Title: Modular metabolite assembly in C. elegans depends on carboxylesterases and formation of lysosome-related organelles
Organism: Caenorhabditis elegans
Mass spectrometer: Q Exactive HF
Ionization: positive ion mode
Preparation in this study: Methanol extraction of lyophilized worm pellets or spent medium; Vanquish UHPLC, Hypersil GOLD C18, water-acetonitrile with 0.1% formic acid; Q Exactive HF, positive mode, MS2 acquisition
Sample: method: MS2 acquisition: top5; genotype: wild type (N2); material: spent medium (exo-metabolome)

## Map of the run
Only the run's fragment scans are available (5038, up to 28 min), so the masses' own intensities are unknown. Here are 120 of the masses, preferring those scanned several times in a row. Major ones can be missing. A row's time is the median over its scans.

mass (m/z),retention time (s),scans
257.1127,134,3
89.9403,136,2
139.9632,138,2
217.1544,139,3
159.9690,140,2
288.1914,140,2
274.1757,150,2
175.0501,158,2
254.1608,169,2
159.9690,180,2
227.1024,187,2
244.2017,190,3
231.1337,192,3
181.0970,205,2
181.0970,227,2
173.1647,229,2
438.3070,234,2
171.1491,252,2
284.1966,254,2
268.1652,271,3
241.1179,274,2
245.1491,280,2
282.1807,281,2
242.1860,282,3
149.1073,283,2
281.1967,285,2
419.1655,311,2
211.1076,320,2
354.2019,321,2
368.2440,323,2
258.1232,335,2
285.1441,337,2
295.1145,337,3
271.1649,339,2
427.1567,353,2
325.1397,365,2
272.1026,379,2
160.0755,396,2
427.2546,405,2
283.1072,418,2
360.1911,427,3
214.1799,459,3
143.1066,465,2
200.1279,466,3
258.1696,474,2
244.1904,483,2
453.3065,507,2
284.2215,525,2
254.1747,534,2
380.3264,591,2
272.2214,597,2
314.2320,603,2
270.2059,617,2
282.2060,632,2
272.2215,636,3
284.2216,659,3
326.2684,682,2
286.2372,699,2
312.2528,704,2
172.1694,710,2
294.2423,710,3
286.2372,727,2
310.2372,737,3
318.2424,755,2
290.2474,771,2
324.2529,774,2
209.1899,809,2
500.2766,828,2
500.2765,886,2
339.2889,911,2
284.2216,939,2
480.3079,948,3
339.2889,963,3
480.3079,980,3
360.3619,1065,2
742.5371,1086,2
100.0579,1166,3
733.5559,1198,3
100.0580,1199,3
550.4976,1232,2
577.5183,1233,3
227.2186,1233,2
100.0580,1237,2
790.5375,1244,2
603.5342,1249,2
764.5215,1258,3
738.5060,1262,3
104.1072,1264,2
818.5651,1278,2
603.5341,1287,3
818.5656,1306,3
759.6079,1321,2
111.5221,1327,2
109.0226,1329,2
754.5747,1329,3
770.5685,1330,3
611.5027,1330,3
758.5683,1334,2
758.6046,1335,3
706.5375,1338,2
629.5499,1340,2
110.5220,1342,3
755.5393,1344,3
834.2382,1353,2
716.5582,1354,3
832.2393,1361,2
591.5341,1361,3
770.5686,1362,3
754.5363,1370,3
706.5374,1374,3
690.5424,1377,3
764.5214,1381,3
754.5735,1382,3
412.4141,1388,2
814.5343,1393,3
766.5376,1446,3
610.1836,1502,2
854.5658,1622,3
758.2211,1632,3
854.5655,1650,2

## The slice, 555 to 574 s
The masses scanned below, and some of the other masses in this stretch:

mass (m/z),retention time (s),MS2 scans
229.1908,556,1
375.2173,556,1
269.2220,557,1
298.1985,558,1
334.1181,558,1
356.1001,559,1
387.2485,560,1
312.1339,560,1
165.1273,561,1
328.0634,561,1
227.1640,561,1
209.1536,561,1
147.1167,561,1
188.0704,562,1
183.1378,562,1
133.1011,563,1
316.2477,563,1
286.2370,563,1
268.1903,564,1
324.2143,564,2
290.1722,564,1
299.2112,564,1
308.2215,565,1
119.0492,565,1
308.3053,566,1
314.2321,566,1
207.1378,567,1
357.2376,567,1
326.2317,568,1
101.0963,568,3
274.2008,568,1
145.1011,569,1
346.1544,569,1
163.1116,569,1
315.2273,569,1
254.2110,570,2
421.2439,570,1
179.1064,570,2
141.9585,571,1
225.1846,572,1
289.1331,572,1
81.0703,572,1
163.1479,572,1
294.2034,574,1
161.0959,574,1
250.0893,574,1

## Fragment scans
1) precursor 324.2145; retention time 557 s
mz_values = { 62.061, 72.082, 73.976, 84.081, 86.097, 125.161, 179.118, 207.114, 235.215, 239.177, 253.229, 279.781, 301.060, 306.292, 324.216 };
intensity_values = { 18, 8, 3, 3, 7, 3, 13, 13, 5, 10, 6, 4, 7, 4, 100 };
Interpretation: The ion is C16H31NNaO4+. This ion alone may not settle the call.

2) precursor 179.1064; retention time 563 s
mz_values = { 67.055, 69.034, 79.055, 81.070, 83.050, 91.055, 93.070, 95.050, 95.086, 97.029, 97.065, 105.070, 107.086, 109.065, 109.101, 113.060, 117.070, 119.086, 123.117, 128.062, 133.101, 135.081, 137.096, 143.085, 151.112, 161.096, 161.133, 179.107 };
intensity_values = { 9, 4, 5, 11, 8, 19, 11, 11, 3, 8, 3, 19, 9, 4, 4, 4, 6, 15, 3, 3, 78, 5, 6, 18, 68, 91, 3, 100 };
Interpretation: The ion is C11H15O2+.
Peak formulas, by exact mass:
67.055 C5H7+
69.034 C4H5O+
79.055 C6H7+
81.070 C6H9+ (C5H6O2 lost)
83.050 C5H7O+ (C6H8O lost)
91.055 C7H7+ (C4H8O2 lost)
93.070 C7H9+ (C4H6O2 lost)
95.050 C6H7O+ (C5H8O lost)
97.029 C5H5O2+ (C6H10 lost)
105.070 C8H9+ (C3H6O2 lost)
107.086 C8H11+ (C3H4O2 lost)
109.065 C7H9O+ (C4H6O lost)
113.060 C6H9O2+ (C5H6 lost)
117.070 C9H9+ (C2H6O2 lost)
119.086 C9H11+ (C2H4O2 lost)
133.101 C10H13+ (CH2O2 lost)
135.081 C9H11O+ (C2H4O lost)
137.096 C9H13O+ (C2H2O lost)
143.085 C11H11+ (2 H2O lost)
151.112 C10H15O+ (CO lost)
161.096 C11H13O+ (H2O lost)
179.107 precursor

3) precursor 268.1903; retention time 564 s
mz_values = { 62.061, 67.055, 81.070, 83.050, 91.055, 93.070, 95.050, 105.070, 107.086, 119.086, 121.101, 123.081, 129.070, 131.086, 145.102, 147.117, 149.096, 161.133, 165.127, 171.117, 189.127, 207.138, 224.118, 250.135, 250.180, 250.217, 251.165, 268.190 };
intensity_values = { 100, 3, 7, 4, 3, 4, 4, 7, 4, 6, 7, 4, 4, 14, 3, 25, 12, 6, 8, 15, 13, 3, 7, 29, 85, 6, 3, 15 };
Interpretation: A weak lead: NAE 13:3;O, C15H25NO3, [M+H]+.
Peak formulas, by exact mass:
62.061 C2H8NO+
81.070 C6H9+
83.050 C5H7O+
93.070 C7H9+
105.070 C8H9+
107.086 C8H11+
119.086 C9H11+
121.101 C9H13+
123.081 C8H11O+
131.086 C10H11+
147.117 C11H15+
149.096 C10H13O+
161.133 C12H17+
165.127 C11H17O+
171.117 C13H15+
189.127 C13H17O+
268.190 precursor

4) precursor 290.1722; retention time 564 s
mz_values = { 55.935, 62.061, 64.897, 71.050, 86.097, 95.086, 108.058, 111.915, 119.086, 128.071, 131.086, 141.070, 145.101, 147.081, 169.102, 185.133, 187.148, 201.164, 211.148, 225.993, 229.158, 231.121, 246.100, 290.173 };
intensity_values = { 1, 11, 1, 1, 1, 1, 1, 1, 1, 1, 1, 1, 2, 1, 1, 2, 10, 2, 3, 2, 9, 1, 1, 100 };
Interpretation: Appears at about the same time as scan 3, and the two masses fit one molecule, C15H25NO3, as [M+H]+ there and [M+Na]+ here. The ion is then C15H25NNaO3+.
Peak formulas, by exact mass:
62.061 C2H8NO+
71.050 C4H7O+
86.097 C5H12N+
95.086 C7H11+
119.086 C9H11+
128.071 C6H10NO2+
131.086 C10H11+
141.070 C11H9+
145.101 C11H13+
147.081 C10H11O+
169.102 C13H13+
185.133 C14H17+
187.148 C14H19+
201.164 C15H21+
290.173 precursor

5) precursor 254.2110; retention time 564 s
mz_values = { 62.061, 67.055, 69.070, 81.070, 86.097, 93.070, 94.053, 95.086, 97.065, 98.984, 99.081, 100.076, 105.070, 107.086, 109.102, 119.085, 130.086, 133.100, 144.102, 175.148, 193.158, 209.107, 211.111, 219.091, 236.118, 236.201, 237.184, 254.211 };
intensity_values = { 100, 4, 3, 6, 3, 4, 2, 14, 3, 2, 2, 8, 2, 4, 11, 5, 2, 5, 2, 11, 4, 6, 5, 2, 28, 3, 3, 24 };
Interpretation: NAE 13:2, C15H27NO2, [M+H]+; N-acylethanolamine by its class-specific fragments. The chain is known only by its carbons and double bonds.
Peak formulas, by exact mass:
62.061 C2H8NO+
67.055 C5H7+
81.070 C6H9+
95.086 C7H11+
100.076 C5H10NO+
107.086 C8H11+
109.102 C8H13+
119.085 C9H11+
175.148 C13H19+
254.211 precursor

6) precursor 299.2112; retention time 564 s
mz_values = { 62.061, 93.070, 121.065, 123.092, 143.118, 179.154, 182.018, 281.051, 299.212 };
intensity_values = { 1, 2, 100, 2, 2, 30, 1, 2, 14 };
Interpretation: The ion is C19H27N2O+.
Peak formulas, by exact mass:
121.065 C8H9O+
179.154 C11H19N2+
299.212 precursor

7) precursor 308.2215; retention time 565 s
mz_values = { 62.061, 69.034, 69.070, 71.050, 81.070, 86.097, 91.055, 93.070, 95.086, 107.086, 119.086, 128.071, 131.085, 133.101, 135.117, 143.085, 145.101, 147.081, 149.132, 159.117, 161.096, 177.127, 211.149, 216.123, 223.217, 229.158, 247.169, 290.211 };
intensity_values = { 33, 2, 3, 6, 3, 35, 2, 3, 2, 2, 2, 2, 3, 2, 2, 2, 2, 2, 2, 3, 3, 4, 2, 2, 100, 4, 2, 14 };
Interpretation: The ion is C18H30NO3+. A better scan would help confirm this.

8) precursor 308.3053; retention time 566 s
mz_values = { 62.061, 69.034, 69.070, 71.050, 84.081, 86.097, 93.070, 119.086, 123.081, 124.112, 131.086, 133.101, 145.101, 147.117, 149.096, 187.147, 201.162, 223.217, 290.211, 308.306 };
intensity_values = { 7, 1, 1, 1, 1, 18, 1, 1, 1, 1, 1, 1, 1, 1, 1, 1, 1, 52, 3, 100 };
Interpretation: Tentative formulas, best first: C19H38N3+, score 0.64. If right, neutral C19H37N3, [M+H]+. Under C19H38N3+: fragments: 223.217 C14H27N2+, 86.097 C5H12N+.

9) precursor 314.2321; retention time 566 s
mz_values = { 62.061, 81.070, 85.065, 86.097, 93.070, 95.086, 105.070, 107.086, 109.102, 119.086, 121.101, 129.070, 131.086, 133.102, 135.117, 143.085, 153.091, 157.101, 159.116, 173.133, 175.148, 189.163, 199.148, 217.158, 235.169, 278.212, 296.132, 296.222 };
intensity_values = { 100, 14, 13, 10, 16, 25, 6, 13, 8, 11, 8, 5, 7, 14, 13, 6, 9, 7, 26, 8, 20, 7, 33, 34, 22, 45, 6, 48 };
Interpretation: The ion is C17H32NO4+.
Peak formulas, by exact mass:
62.061 C2H8NO+
81.070 C6H9+
85.065 C5H9O+
86.097 C5H12N+
93.070 C7H9+
95.086 C7H11+
105.070 C8H9+
107.086 C8H11+
109.102 C8H13+
119.086 C9H11+
121.101 C9H13+
129.070 C10H9+
131.086 C10H11+
133.102 C10H13+
135.117 C10H15+
143.085 C11H11+
153.091 C9H13O2+
159.116 C12H15+
189.163 C14H21+
199.148 C15H19+
217.158 C15H21O+
235.169 C15H23O2+
278.212 C17H28NO2+ (2 H2O lost)

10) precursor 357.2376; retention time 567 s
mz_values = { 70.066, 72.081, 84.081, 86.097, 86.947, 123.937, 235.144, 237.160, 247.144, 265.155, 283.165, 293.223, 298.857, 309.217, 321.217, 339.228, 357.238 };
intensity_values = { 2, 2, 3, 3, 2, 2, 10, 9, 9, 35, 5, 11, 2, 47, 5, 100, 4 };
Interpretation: Tentative composition C18H33N2O5+. This ion alone may not settle the call.
Peak formulas, by exact mass:
237.160 C13H21N2O2+
283.165 C14H23N2O4+ (C4H10O lost)
293.223 C17H29N2O2+ (CH2O2 + H2O lost)
309.217 C17H29N2O3+ (CH4O2 lost)
321.217 C18H29N2O3+ (2 H2O lost)
339.228 C18H31N2O4+ (H2O lost)
357.238 precursor

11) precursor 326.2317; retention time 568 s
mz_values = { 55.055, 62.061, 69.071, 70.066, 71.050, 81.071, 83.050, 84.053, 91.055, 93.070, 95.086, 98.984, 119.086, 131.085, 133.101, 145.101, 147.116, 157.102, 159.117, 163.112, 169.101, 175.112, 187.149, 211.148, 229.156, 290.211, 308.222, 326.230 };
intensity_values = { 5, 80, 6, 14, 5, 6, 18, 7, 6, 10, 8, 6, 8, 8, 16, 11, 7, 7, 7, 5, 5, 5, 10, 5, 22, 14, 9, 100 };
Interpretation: Mass differences fit H2O to 308.222, 2 H2O to 290.211. Tentative formulas, best first: C18H32NO4+, score 0.89. If right, neutral C18H31NO4, [M+H]+. Under C18H32NO4+: assigned ions: 308.222 C18H30NO3+, 211.148 C16H19+, 175.112 C12H15O+, 169.101 C13H13+, 163.112 C11H15O+, 159.117 C12H15+, 157.102 C12H13+, 147.116 C11H15+, 145.101 C11H13+, 133.101 C10H13+, 131.085 C10H11+, 119.086 C9H11+, 95.086 C7H11+, 93.070 C7H9+, 91.055 C7H7+, 83.050 C5H7O+, 81.071 C6H9+, 71.050 C4H7O+, 70.066 C4H8N+, 69.071 C5H9+, 62.061 C2H8NO+, 55.055 C4H7+.

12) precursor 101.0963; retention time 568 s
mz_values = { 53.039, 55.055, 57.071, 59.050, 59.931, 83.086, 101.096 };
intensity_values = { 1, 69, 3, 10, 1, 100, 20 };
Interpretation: Likely formula C6H12O ([M+H]+, ion C6H13O+).
Peak formulas, by exact mass:
55.055 C4H7+ (C2H6O lost)
59.050 C3H7O+ (C3H6 lost)
83.086 C6H11+ (H2O lost)
101.096 precursor

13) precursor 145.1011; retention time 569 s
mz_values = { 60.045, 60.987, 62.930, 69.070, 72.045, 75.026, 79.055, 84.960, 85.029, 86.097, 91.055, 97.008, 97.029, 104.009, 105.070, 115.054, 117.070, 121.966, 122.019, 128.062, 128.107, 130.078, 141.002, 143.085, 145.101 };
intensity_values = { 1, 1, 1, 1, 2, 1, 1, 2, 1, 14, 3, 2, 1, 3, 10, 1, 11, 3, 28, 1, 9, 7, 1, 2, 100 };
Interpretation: Mass differences fit C2H4 to 117.070. Small ions: 143.085 C11H11+, 117.070 C9H9+, 105.070 C8H9+, 91.055 C7H7+.

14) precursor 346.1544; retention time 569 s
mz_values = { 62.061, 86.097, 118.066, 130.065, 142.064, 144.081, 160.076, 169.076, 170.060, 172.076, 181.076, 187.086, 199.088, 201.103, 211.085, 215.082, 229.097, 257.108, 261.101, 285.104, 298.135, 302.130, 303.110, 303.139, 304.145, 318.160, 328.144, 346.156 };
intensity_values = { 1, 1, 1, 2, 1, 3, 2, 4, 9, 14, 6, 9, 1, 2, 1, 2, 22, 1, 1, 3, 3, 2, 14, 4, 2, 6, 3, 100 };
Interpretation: Tentative composition C21H20N3O2+.
Peak formulas, by exact mass:
62.061 C2H8NO+
86.097 C5H12N+
118.066 C8H8N+
130.065 C9H8N+
144.081 C10H10N+
160.076 C10H10NO+
169.076 C11H9N2+
170.060 C11H8NO+
172.076 C11H10NO+
181.076 C12H9N2+
187.086 C11H11N2O+
199.088 C12H11N2O+
201.103 C12H13N2O+
215.082 C12H11N2O2+
229.097 C13H13N2O2+
257.108 C18H13N2+ (C3H7NO2 lost)
285.104 C19H13N2O+ (C2H7NO lost)
298.135 C20H16N3+ (CH4O2 lost)
302.130 C19H16N3O+ (C2H4O lost)
304.145 C19H18N3O+ (C2H2O lost)
346.156 precursor

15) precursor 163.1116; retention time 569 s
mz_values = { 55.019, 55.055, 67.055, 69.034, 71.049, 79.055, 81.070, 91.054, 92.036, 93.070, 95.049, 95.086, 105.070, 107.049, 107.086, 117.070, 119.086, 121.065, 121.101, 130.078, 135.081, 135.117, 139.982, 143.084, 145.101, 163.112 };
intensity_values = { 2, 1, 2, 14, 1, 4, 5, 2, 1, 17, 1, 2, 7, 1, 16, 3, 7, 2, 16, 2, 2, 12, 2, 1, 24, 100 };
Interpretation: Level 3: related to the [M+H-H2O]+ ion of 3-(2-methylpropyl)-3a,4,5,6-tetrahydro-2-benzofuran-1(3h)-one, CC(C)CC1OC(=O)C2=CCCCC21, with -CH2 (-14.0157 Da). Ion formula C11H15O+. The link is tentative.
Peak formulas, by exact mass:
55.019 C3H3O+
55.055 C4H7+
67.055 C5H7+ (C6H8O lost)
69.034 C4H5O+ (C7H10 lost)
79.055 C6H7+ (C5H8O lost)
81.070 C6H9+ (C5H6O lost)
91.054 C7H7+ (C4H8O lost)
93.070 C7H9+ (C4H6O lost)
95.049 C6H7O+ (C5H8 lost)
95.086 C7H11+ (C4H4O lost)
105.070 C8H9+ (C3H6O lost)
107.049 C7H7O+ (C4H8 lost)
107.086 C8H11+ (C3H4O lost)
117.070 C9H9+ (C2H6O lost)
119.086 C9H11+ (C2H4O lost)
121.065 C8H9O+ (C3H6 lost)
121.101 C9H13+ (C2H2O lost)
135.081 C9H11O+ (C2H4 lost)
135.117 C10H15+ (CO lost)
145.101 C11H13+ (H2O lost)
163.112 precursor

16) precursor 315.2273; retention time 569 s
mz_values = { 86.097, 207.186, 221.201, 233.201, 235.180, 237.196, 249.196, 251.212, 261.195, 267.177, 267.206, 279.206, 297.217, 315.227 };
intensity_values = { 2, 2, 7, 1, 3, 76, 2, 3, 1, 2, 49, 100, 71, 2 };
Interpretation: The ion is C16H31N2O4+. This ion alone may not settle the call.

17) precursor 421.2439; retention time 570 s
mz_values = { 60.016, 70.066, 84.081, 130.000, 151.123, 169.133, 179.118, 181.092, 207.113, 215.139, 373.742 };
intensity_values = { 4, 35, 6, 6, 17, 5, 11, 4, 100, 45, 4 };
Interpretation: Likely formula C21H32N4O5 ([M+H]+, ion C21H33N4O5+). Class: Carboxylic acids and derivatives.
Peak formulas, by exact mass:
70.066 C4H8N+
84.081 C5H10N+
151.123 C9H15N2+
169.133 C9H17N2O+
179.118 C10H15N2O+
207.113 C11H15N2O2+
215.139 C10H19N2O3+

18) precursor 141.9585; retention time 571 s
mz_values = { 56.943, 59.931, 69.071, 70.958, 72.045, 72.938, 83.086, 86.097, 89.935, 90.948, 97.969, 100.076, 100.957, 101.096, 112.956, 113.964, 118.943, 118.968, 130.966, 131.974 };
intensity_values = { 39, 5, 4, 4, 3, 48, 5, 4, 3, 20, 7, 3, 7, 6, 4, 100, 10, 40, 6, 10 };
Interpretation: Reads as inorganic or metal-containing ion.

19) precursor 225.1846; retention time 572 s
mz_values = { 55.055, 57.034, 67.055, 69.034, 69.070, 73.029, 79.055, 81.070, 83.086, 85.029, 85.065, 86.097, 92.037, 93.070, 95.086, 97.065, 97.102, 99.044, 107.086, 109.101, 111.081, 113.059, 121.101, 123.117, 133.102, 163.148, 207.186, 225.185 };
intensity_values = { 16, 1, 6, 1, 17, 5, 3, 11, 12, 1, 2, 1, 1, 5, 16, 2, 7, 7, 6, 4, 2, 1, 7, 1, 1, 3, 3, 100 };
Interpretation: The ion is C14H25O2+.
Peak formulas, by exact mass:
55.055 C4H7+
57.034 C3H5O+
67.055 C5H7+
69.034 C4H5O+
69.070 C5H9+
73.029 C3H5O2+
79.055 C6H7+
81.070 C6H9+
83.086 C6H11+
85.029 C4H5O2+
85.065 C5H9O+
93.070 C7H9+
95.086 C7H11+
97.065 C6H9O+
97.102 C7H13+
99.044 C5H7O2+
107.086 C8H11+
109.101 C8H13+
111.081 C7H11O+
113.059 C6H9O2+
121.101 C9H13+
123.117 C9H15+
163.148 C12H19+ (C2H6O2 lost)
225.185 precursor

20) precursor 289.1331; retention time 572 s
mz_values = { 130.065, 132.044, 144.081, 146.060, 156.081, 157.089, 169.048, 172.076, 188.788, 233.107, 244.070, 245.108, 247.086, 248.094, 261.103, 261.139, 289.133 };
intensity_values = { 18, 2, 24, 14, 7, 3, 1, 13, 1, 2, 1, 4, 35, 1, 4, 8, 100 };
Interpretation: Likely formula C19H16N2O ([M+H]+, ion C19H17N2O+).
Peak formulas, by exact mass:
130.065 C9H8N+
132.044 C8H6NO+
144.081 C10H10N+
146.060 C9H8NO+
156.081 C11H10N+
172.076 C11H10NO+
233.107 C16H13N2+ (C3H4O lost)
245.108 C17H13N2+ (C2H4O lost)
247.086 C16H11N2O+ (C3H6 lost)
261.103 C17H13N2O+ (C2H4 lost)
261.139 C18H17N2+ (CO lost)
289.133 precursor
Structure candidates for C19H16N2O [M+H]+, most likely first:
O=C1Nc2ccccc2C12CCCc1c2[nH]c2ccccc12 (in silico), p=0.09
3-(1H-indol-3-yl)-3-prop-2-enyl-1H-indol-2-one, C=CCC1(c2c[nH]c3ccccc23)C(=O)Nc2ccccc21, p=0.08
other, p=0.83

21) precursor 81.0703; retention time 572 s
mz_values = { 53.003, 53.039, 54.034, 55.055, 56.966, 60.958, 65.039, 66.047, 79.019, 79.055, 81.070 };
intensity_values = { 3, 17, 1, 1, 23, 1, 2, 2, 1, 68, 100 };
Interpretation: Mass differences fit C2H4 to 53.039. Small ions: 79.055 C6H7+.

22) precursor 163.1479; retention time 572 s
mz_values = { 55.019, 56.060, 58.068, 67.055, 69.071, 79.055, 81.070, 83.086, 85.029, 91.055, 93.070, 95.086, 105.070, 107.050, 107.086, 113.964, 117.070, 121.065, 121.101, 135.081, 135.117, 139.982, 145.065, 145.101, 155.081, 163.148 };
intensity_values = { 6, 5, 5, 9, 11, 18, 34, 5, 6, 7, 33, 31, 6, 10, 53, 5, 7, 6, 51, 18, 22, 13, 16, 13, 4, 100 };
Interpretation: The ion is C12H19+.
Peak formulas, by exact mass:
67.055 C5H7+ (C7H12 lost)
69.071 C5H9+ (C7H10 lost)
79.055 C6H7+ (C6H12 lost)
81.070 C6H9+ (C6H10 lost)
83.086 C6H11+ (C6H8 lost)
91.055 C7H7+ (C5H12 lost)
93.070 C7H9+ (C5H10 lost)
95.086 C7H11+ (C5H8 lost)
105.070 C8H9+ (C4H10 lost)
107.086 C8H11+ (C4H8 lost)
121.101 C9H13+ (C3H6 lost)
135.117 C10H15+ (C2H4 lost)
163.148 precursor

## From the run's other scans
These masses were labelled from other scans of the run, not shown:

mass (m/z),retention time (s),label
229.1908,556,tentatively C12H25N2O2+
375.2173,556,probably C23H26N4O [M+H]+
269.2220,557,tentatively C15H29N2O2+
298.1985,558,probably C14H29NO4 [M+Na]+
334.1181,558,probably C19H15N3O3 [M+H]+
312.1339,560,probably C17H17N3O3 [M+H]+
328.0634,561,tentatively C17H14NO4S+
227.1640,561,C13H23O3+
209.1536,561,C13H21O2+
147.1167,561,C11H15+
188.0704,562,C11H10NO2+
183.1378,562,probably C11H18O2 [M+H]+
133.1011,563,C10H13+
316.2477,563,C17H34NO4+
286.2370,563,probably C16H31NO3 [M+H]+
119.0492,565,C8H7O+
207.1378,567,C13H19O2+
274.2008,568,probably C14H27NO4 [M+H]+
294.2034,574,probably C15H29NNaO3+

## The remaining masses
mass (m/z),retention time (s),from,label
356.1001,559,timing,probably [M+Na]+ of the molecule that gives 334.1181 (C19H15N3O3)
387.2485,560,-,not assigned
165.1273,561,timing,probably [M+H-H2O]+ of the molecule that gives 183.1378 (C11H18O2)
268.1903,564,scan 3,"tentatively NAE 13:3;O, C15H25NO3 [M+H]+"
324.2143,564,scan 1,probably C16H31NNaO4+
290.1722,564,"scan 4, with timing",probably [M+Na]+ of the molecule that gives 268.1903 (tentatively NAE 13:3;O)
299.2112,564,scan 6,C19H27N2O+
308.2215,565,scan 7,probably C18H30NO3+
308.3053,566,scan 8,not assigned
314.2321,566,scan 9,C17H32NO4+
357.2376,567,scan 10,tentatively C18H33N2O5+
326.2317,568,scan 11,not assigned
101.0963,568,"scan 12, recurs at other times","probably C6H12O [M+H]+ (perhaps background, or a peak's tail)"
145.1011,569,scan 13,not assigned
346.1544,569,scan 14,tentatively C21H20N3O2+
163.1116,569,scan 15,C11H15O+
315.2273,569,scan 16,probably C16H31N2O4+
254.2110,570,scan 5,"NAE 13:2, C15H27NO2 [M+H]+"
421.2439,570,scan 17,probably C21H32N4O5 [M+H]+
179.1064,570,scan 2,C11H15O2+
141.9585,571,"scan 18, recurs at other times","probably an inorganic or metal-containing ion (perhaps background, or a peak's tail)"
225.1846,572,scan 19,C14H25O2+
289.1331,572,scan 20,probably C19H16N2O [M+H]+
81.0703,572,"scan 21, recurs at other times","not assigned (perhaps background, or a peak's tail)"
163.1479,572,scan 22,C12H19+
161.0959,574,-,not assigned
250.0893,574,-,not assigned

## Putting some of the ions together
- At 558 s, 2 masses probably come from one molecule, C19H15N3O3: 334.1181 [M+H]+ and 356.1001 [M+Na]+.
- At 562 s, 2 masses probably come from one molecule, C11H18O2: 183.1378 [M+H]+ and 165.1273 [M+H-H2O]+.
- At 564 s, 2 masses probably come from one molecule, tentatively NAE 13:3;O (C15H25NO3): 268.1903 [M+H]+ and 290.1722 [M+Na]+.